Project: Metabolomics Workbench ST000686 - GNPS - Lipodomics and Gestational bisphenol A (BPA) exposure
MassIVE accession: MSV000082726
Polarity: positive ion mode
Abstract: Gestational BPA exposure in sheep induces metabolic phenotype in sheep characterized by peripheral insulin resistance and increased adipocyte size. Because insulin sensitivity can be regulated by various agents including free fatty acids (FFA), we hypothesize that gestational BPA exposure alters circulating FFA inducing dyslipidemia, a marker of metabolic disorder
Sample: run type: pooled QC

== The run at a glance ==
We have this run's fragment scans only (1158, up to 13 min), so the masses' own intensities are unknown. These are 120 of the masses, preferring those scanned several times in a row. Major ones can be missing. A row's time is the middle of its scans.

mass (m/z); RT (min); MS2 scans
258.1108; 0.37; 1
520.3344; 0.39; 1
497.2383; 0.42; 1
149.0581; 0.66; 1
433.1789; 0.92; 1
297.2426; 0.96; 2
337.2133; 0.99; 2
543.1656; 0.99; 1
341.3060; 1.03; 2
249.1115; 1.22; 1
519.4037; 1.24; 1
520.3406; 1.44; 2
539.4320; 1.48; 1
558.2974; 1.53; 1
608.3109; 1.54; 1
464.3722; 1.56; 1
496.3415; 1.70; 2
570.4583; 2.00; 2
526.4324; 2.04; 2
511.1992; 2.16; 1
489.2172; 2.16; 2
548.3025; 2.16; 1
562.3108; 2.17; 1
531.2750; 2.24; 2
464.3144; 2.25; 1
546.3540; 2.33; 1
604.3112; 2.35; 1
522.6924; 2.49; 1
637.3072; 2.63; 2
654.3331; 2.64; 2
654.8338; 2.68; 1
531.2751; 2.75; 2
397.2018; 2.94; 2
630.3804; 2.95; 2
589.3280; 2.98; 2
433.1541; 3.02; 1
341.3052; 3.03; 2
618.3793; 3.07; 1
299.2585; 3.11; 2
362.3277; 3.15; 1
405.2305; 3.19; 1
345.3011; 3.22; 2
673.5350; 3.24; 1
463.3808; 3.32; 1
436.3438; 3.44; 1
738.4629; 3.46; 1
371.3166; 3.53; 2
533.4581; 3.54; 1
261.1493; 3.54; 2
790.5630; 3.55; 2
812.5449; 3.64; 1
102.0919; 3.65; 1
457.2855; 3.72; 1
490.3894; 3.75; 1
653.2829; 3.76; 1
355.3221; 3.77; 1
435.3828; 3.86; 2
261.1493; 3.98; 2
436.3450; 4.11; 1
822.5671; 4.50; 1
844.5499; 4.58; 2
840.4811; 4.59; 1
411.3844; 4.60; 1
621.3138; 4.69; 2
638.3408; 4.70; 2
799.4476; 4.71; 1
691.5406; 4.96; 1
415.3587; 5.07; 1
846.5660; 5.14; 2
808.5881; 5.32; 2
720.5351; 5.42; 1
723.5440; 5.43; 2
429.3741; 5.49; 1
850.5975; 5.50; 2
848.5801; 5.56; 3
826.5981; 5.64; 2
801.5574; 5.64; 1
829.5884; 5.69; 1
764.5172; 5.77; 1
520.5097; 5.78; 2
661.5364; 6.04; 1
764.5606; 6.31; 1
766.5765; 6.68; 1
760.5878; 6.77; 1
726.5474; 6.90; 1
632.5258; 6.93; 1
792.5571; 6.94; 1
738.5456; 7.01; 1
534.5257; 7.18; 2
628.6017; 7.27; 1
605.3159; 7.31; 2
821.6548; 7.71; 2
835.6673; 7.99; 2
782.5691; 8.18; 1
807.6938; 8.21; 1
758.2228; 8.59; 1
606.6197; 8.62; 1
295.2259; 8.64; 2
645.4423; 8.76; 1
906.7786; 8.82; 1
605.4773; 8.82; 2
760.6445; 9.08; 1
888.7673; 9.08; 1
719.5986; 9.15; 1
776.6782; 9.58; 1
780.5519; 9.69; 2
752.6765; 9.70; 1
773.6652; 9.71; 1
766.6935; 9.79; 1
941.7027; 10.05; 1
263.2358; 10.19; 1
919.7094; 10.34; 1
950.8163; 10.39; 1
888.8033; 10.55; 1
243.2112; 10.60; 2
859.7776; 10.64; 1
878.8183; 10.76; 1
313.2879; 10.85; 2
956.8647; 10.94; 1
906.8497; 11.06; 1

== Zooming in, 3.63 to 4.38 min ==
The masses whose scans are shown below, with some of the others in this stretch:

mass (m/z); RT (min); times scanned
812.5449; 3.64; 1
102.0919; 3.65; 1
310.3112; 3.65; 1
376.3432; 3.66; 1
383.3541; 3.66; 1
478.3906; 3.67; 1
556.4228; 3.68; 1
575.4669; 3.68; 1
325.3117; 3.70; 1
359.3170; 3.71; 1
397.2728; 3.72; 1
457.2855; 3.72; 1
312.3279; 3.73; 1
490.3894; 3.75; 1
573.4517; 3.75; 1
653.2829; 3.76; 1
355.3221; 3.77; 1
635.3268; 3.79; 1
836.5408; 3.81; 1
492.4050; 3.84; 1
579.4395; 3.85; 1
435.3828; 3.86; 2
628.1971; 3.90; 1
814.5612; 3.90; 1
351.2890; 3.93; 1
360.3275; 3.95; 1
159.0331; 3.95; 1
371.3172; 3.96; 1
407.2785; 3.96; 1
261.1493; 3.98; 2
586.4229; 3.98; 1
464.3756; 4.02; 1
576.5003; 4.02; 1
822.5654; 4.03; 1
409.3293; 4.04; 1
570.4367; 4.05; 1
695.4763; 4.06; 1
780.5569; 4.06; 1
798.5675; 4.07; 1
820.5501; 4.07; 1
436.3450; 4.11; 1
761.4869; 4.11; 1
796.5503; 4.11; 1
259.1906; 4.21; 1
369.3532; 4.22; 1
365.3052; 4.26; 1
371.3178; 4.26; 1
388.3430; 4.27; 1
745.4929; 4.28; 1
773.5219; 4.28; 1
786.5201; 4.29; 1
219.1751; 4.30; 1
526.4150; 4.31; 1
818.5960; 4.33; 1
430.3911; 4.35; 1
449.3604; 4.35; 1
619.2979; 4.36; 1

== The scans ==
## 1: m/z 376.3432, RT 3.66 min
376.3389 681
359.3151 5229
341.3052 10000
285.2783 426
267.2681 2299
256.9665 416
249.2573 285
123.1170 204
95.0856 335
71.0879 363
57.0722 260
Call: Likely formula C21H42O4 ([M+NH4]+, ion C21H46NO4+).
Assigned peaks:
  m/z 267.2681 C18H35O+
  m/z 285.2783 C18H37O2+
  m/z 341.3052 C21H41O3+
  m/z 359.3151 C21H43O4+
  m/z 376.3389 C21H46NO4+ precursor

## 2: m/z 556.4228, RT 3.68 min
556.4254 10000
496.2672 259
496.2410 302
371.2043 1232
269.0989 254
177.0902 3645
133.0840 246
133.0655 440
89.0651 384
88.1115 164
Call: Tentative formulas, best first: C31H58NO7+, score 0.34. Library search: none.

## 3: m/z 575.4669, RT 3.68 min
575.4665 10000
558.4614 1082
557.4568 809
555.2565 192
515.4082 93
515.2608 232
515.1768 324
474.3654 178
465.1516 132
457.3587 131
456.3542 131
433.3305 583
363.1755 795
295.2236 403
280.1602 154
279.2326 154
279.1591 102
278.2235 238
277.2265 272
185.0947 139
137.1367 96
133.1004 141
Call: Ion formula probably C36H63O5+.

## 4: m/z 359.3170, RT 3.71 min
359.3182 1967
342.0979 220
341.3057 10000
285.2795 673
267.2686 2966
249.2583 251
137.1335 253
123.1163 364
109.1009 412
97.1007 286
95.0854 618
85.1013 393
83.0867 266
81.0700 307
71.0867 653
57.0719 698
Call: Elutes with scan 1, and the two masses fit one molecule, C21H42O4, as [M+NH4]+ there and [M+H]+ here. Tentative: MG 18:0 (C21H42O4, [M+H]+). The spectrum gives chain length, not branching or attachment site.
Assigned peaks:
  m/z 71.0867 C5H11+
  m/z 81.0700 C6H9+
  m/z 83.0867 C6H11+
  m/z 85.1013 C6H13+
  m/z 95.0854 C7H11+
  m/z 97.1007 C7H13+
  m/z 109.1009 C8H13+
  m/z 123.1163 C9H15+
  m/z 137.1335 C10H17+
  m/z 249.2583 C18H33+
  m/z 267.2686 C18H35O+
  m/z 285.2795 C18H37O2+
  m/z 341.3057 C21H41O3+
  m/z 359.3182 C21H43O4+ precursor

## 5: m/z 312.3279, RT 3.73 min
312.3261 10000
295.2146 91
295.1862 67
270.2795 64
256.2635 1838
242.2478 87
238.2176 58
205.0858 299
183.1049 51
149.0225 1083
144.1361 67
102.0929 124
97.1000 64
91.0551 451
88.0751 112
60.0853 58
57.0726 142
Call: Ion formula probably C20H42NO+.
Assigned peaks:
  m/z 88.0751 C4H10NO+
  m/z 242.2478 C15H32NO+
  m/z 256.2635 C16H34NO+
  m/z 312.3261 C20H42NO+ precursor

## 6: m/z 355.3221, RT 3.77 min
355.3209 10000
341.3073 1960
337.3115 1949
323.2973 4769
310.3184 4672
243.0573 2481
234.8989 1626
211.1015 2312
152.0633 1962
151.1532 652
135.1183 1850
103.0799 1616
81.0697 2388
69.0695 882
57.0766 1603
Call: Ion formula probably C22H43O3+.

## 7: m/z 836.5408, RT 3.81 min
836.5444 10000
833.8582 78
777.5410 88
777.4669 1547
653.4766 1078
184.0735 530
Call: Probably PC 36:4;O2, C44H80NO10P, as [M+Na]+. This ion alone may not settle the call.
Assigned peaks:
  m/z 777.4669 C41H71NaO10P+
  m/z 777.5410 C43H79NaO8P+
  m/z 836.5444 C44H80NNaO10P+ precursor

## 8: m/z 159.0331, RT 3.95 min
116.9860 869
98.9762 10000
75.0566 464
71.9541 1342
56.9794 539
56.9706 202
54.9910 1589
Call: Reads as inorganic or metal-containing ion.

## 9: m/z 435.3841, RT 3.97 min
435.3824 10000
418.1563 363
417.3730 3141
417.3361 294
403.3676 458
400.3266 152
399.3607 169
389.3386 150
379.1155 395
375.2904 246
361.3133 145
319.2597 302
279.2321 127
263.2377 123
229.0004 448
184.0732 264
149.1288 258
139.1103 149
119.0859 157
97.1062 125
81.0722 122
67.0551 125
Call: Composition C28H51O3+; not identified further.
Assigned peaks:
  m/z 119.0859 C9H11+
  m/z 279.2321 C18H31O2+
  m/z 399.3607 C28H47O+
  m/z 417.3730 C28H49O2+
  m/z 435.3824 C28H51O3+ precursor
Chance of each structure for C28H50O3 [M+H]+:
  CCCCCC=CCC=CCCCCCCCC(O)CC1OC(=O)C1CCCCCC (21%)
  CCC(O)CCC(C)(C)C1CCC2(C)C(C(C)CCC=O)CCC2C1C(=O)C(C)CC (6%)
  CCCCCC=CCC=CCCCCCCCC(O)CC1(CCCCCC)CC(=O)O1 (6%)
  other (67%)

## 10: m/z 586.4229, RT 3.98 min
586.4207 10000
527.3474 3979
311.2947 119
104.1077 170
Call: Probably LPC O-22:1, C30H62NO6P, as [M+Na]+.
Assigned peaks:
  m/z 104.1077 C5H14NO+
  m/z 527.3474 C27H53NaO6P+
  m/z 586.4207 C30H62NNaO6P+ precursor

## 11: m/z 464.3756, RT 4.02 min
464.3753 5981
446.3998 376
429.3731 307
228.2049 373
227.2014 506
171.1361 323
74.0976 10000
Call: Ion formula probably C28H50NO4+. A better scan would help confirm this.
Assigned peaks:
  m/z 74.0976 C4H12N+
  m/z 227.2014 C14H27O2+
  m/z 464.3753 C28H50NO4+ precursor

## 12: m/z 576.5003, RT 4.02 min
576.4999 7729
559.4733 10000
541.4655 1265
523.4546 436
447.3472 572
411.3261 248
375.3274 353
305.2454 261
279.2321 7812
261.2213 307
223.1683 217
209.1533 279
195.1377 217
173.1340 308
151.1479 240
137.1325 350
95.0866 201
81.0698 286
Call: Likely formula C36H62O4 ([M+NH4]+, ion C36H66NO4+).
Assigned peaks:
  m/z 279.2321 C18H31O2+
  m/z 447.3472 C28H47O4+
  m/z 523.4546 C36H59O2+
  m/z 541.4655 C36H61O3+
  m/z 559.4733 C36H63O4+
  m/z 576.4999 C36H66NO4+ precursor

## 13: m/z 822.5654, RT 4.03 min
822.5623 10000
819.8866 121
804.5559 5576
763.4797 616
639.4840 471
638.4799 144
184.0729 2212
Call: Probably PC 38:6;O, C46H80NO9P, as [M+H]+.
Assigned peaks:
  m/z 184.0729 C5H15NO4P+
  m/z 804.5559 C46H79NO8P+
  m/z 822.5623 C46H81NO9P+ precursor

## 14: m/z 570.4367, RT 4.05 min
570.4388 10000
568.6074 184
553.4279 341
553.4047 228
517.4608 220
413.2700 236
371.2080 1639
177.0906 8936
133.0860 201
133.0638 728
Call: Tentative formulas, best first: C32H60NO7+, score 0.65. Under C32H60NO7+: assigned product ions: 371.2080 C19H31O7+, 177.0906 C11H13O2+, 133.0638 C9H9O+. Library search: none.

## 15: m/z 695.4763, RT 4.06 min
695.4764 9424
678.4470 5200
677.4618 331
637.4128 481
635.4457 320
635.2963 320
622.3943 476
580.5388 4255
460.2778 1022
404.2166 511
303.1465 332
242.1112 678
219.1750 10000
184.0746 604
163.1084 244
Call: Ion formula probably C40H63N4O6+.
Assigned peaks:
  m/z 219.1750 C15H23O+
  m/z 404.2166 C21H30N3O5+
  m/z 460.2778 C25H38N3O5+
  m/z 678.4470 C40H60N3O6+
  m/z 695.4764 C40H63N4O6+ precursor

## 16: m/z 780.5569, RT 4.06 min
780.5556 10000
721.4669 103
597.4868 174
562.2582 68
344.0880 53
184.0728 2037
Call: [M+H]+ of PC 36:5, C44H78NO8P (rule-based lipid annotation).
Assigned peaks:
  m/z 184.0728 C5H15NO4P+
  m/z 780.5556 C44H79NO8P+ precursor

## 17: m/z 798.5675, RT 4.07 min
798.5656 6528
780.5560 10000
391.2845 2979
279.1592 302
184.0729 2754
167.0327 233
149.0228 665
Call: Likely formula C44H80NO9P ([M+H]+, ion C44H81NO9P+).
Assigned peaks:
  m/z 149.0228 C8H5O3+
  m/z 184.0729 C5H15NO4P+
  m/z 391.2845 C24H39O4+
  m/z 780.5560 C44H79NO8P+
  m/z 798.5656 C44H81NO9P+ precursor

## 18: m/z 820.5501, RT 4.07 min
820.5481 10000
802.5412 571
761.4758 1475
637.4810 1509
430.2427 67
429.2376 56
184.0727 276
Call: Comes out with scan 17, and the two masses fit one molecule, C44H80NO9P, as [M+H]+ there and [M+Na]+ here. So this ion is probably C44H80NNaO9P+.
Assigned peaks:
  m/z 761.4758 C41H71NaO9P+
  m/z 802.5412 C44H78NNaO8P+
  m/z 820.5481 C44H80NNaO9P+ precursor

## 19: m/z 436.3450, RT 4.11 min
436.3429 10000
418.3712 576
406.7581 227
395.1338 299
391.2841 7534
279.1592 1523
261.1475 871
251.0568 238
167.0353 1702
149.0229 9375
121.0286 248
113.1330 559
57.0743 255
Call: Likely formula C26H42O4 ([M+NH4]+, ion C26H46NO4+).
Assigned peaks:
  m/z 113.1330 C8H17+
  m/z 149.0229 C8H5O3+
  m/z 279.1592 C16H23O4+
  m/z 391.2841 C24H39O4+
  m/z 436.3429 C26H46NO4+ precursor

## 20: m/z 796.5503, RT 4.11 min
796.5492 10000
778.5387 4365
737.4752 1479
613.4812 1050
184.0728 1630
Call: Ion formula probably C44H79NO9P+.
Assigned peaks:
  m/z 184.0728 C5H15NO4P+
  m/z 737.4752 C41H70O9P+
  m/z 778.5387 C44H77NO8P+
  m/z 796.5492 C44H79NO9P+ precursor

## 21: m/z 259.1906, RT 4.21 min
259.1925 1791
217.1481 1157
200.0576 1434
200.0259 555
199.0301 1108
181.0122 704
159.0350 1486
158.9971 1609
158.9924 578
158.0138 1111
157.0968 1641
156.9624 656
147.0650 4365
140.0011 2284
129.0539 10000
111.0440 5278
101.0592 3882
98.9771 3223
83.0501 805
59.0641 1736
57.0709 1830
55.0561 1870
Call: [M+H]+ of C14H26O4; probably dibutyladipate, CCCCOC(=O)CCCCC(=O)OCCCC or a near isomer.
Assigned peaks:
  m/z 57.0709 C4H9+
  m/z 83.0501 C5H7O+
  m/z 101.0592 C5H9O2+
  m/z 111.0440 C6H7O2+
  m/z 129.0539 C6H9O3+
  m/z 147.0650 C6H11O4+
  m/z 259.1925 C14H27O4+ precursor
Chance of each structure for C14H26O4 [M+H]+:
  dibutyladipate, CCCCOC(=O)CCCCC(=O)OCCCC (38%)
  6-octoxy-6-oxohexanoic acid, CCCCCCCCOC(=O)CCCCC(=O)O (17%)
  1-O-butyl 6-O-(2-methylpropyl) hexanedioate, CCCCOC(=O)CCCCC(=O)OCC(C)C (16%)
  Diisobutyl adipate, CC(C)COC(=O)CCCCC(=O)OCC(C)C (11%)
  other (18%)

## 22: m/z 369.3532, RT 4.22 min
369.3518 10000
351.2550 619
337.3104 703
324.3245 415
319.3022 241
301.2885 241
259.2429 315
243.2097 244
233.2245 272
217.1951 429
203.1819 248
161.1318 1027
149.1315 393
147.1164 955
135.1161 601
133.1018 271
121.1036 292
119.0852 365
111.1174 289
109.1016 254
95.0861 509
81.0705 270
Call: Composition C27H45+; not identified further.
Assigned peaks:
  m/z 81.0705 C6H9+
  m/z 95.0861 C7H11+
  m/z 109.1016 C8H13+
  m/z 111.1174 C8H15+
  m/z 119.0852 C9H11+
  m/z 133.1018 C10H13+
  m/z 135.1161 C10H15+
  m/z 147.1164 C11H15+
  m/z 149.1315 C11H17+
  m/z 161.1318 C12H17+
  m/z 217.1951 C16H25+
  m/z 243.2097 C18H27+
  m/z 259.2429 C19H31+
  m/z 301.2885 C22H37+
  m/z 369.3518 C27H45+ precursor
Chance of each structure:
  5-beta-cholestan-3-beta,6-beta-diol, CC(C)CCCC(C)C1CCC2C3CC(O)C4CC(O)CCC4(C)C3CCC12C as [M+H-2H2O]+ (10%)
  Cholesterol, CC(C)CCCC(C)C1CCC2C3CC=C4CC(O)CCC4(C)C3CCC12C as [M+H-H2O]+ (8%)
  CC(C)CCCC(C)C1CC2C3CC=C4CC(O)CCC4(C)C3CCC2(C)C1 as [M+H-H2O]+ (7%)
  CC(C)CCCCCC1CCC2C3CC=C4CC(O)CCC4(C)C3CCC12C as [M+H-H2O]+ (6%)
  CCCCCCC(C)C1CCC2C3CC=C4CC(O)CCC4(C)C3CCC12C as [M+H-H2O]+ (6%)
  other (63%)

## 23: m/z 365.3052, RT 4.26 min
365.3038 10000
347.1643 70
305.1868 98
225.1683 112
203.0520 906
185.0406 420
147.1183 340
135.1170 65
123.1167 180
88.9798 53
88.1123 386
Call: Low-mass fragments fit 135.1170 C10H15+, 123.1167 C9H15+, 88.1123 C5H14N+. No confident formula. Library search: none.

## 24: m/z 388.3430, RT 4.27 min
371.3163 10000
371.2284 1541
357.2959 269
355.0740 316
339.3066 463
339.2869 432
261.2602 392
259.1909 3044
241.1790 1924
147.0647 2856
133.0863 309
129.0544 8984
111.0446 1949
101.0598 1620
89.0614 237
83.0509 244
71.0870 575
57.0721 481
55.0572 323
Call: Likely Di(2-ethylhexyl) adipate, CCCCC(CC)COC(=O)CCCCC(=O)OCC(CC)CCCC (C22H42O4, [M+NH4]+).
Assigned peaks:
  m/z 101.0598 C5H9O2+
  m/z 111.0446 C6H7O2+
  m/z 129.0544 C6H9O3+
  m/z 147.0647 C6H11O4+
  m/z 259.1909 C14H27O4+ (*OC(=O)CCCCC(=O)OCC(CC)CCCC)
  m/z 371.3163 C22H43O4+
Chance of each structure for C22H42O4 [M+NH4]+:
  Di(2-ethylhexyl) adipate, CCCCC(CC)COC(=O)CCCCC(=O)OCC(CC)CCCC (84%)
  Dioctyl adipate, CCCCCCCCOC(=O)CCCCC(=O)OCCCCCCCC (7%)
  other (9%)

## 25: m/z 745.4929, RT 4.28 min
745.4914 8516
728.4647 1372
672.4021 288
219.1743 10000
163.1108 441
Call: [M+NH4]+ of C44H61N3O6; best candidate, uncertain: CC(C)(C)c1cc(Cn2c(=O)n(Cc3cc(C(C)(C)C)c(O)c(C(C)(C)C)c3)c(=O)n(Cc3cc(C(C)(C)C)c(O)c(C(C)(C)C)c3)c2=O)ccc1O. Likely class: Benzene and substituted derivatives.
Assigned peaks:
  m/z 219.1743 C15H23O+
  m/z 728.4647 C44H62N3O6+
  m/z 745.4914 C44H65N4O6+ precursor
Chance of each structure for C44H61N3O6 [M+NH4]+:
  CC(C)(C)c1cc(Cn2c(=O)n(Cc3cc(C(C)(C)C)c(O)c(C(C)(C)C)c3)c(=O)n(Cc3cc(C(C)(C)C)c(O)c(C(C)(C)C)c3)c2=O)ccc1O (67%)
  other (33%)

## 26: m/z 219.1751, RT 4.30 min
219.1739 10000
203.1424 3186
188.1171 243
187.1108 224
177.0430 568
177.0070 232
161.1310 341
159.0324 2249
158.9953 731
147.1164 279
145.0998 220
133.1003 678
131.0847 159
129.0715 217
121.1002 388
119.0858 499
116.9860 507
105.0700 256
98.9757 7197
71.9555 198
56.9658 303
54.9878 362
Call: Ion formula probably C15H23O+. The call may need more than this one scan.

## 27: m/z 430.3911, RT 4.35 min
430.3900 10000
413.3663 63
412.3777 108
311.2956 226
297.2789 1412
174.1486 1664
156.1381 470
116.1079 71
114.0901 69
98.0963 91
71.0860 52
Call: Likely formula C25H51NO4 ([M+H]+, ion C25H52NO4+). Likely class: Fatty Acyls.
Assigned peaks:
  m/z 98.0963 C6H12N+
  m/z 116.1079 C6H14NO+
  m/z 156.1381 C9H18NO+
  m/z 174.1486 C9H20NO2+
  m/z 297.2789 C19H37O2+
  m/z 311.2956 C20H39O2+
  m/z 412.3777 C25H50NO3+
  m/z 430.3900 C25H52NO4+ precursor
Chance of each structure for C25H51NO4 [M+H]+:
  CCCCCCCCCCCCCCCC(=O)OC(C)CN(CC(C)O)CC(C)O (in silico) (17%)
  other (83%)

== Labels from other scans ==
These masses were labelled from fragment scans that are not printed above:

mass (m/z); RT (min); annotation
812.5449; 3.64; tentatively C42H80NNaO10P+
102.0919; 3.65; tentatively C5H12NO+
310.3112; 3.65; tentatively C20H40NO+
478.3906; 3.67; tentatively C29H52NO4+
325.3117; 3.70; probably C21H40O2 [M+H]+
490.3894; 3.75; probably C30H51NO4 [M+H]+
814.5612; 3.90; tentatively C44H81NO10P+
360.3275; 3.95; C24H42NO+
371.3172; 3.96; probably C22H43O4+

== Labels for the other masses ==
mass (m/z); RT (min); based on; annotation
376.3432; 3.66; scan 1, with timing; probably [M+NH4]+ of the molecule that gives 359.3170 (tentatively MG 18:0 or an isomer)
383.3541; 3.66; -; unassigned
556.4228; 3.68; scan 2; unassigned
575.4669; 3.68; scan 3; tentatively C36H63O5+
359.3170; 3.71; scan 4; tentatively MG 18:0 or an isomer, C21H42O4 [M+H]+
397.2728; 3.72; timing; probably [M+K]+ of the molecule that gives 359.3170 (tentatively MG 18:0 or an isomer)
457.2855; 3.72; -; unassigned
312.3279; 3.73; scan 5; tentatively C20H42NO+
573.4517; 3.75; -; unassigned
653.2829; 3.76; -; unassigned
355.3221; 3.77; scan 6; tentatively C22H43O3+
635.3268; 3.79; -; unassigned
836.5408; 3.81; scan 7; likely PC 36:4;O2, C44H80NO10P [M+Na]+
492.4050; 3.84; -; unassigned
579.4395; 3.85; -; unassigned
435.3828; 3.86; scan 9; C28H51O3+
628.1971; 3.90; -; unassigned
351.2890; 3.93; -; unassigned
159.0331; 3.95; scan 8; probably an inorganic or metal-containing ion
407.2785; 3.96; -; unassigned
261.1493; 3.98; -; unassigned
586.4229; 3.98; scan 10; likely LPC O-22:1, C30H62NO6P [M+Na]+
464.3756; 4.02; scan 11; tentatively C28H50NO4+
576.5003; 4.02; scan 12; probably C36H62O4 [M+NH4]+
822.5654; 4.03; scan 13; likely PC 38:6;O, C46H80NO9P [M+H]+
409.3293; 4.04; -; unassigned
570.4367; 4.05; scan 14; unassigned
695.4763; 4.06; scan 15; tentatively C40H63N4O6+
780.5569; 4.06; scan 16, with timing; PC 36:5, C44H78NO8P [M+H]+, though it may just be [M+H-H2O]+ of the molecule that gives 798.5675 (C44H80NO9P)
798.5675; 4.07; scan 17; probably C44H80NO9P [M+H]+
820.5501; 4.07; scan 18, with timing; probably [M+Na]+ of the molecule that gives 798.5675 (C44H80NO9P)
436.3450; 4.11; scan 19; probably C26H42O4 [M+NH4]+
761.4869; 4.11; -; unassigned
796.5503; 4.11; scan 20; tentatively C44H79NO9P+
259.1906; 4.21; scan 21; likely dibutyladipate or an isomer, C14H26O4 [M+H]+, usually a lab contaminant
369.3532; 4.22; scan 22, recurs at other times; C27H45+ (perhaps background, or a peak's tail)
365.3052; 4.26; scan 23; unassigned
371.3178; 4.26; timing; probably [M+H]+ of the molecule that gives 388.3430 (likely Di(2-ethylhexyl) adipate), usually a lab contaminant
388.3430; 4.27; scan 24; likely Di(2-ethylhexyl) adipate, C22H42O4 [M+NH4]+, usually a lab contaminant
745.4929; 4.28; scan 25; tentatively CC(C)(C)c1cc(Cn2c(=O)n(Cc3cc(C(C)(C)C)c(O)c(C(C)(C)C)c3)c(=O)n(Cc3cc(C(C)(C)C)c(O)c(C(C)(C)C)c3)c2=O)ccc1O, C44H61N3O6 [M+NH4]+, usually a lab contaminant
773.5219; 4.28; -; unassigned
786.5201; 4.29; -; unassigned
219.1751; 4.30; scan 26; tentatively C15H23O+
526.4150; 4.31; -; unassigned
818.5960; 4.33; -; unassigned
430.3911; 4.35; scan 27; probably C25H51NO4 [M+H]+
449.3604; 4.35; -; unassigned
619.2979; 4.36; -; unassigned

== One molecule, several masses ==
- At 3.71 min, 3 masses probably come from one molecule, tentatively MG 18:0 or an isomer (C21H42O4): 359.3170 [M+H]+, 376.3432 [M+NH4]+ and 397.2728 [M+K]+.
- At 4.07 min, 2 masses probably come from one molecule, C44H80NO9P: 798.5675 [M+H]+ and 820.5501 [M+Na]+.
- At 4.27 min, 2 masses probably come from one molecule, likely Di(2-ethylhexyl) adipate (C22H42O4), usually a lab contaminant: 388.3430 [M+NH4]+ and 371.3178 [M+H]+.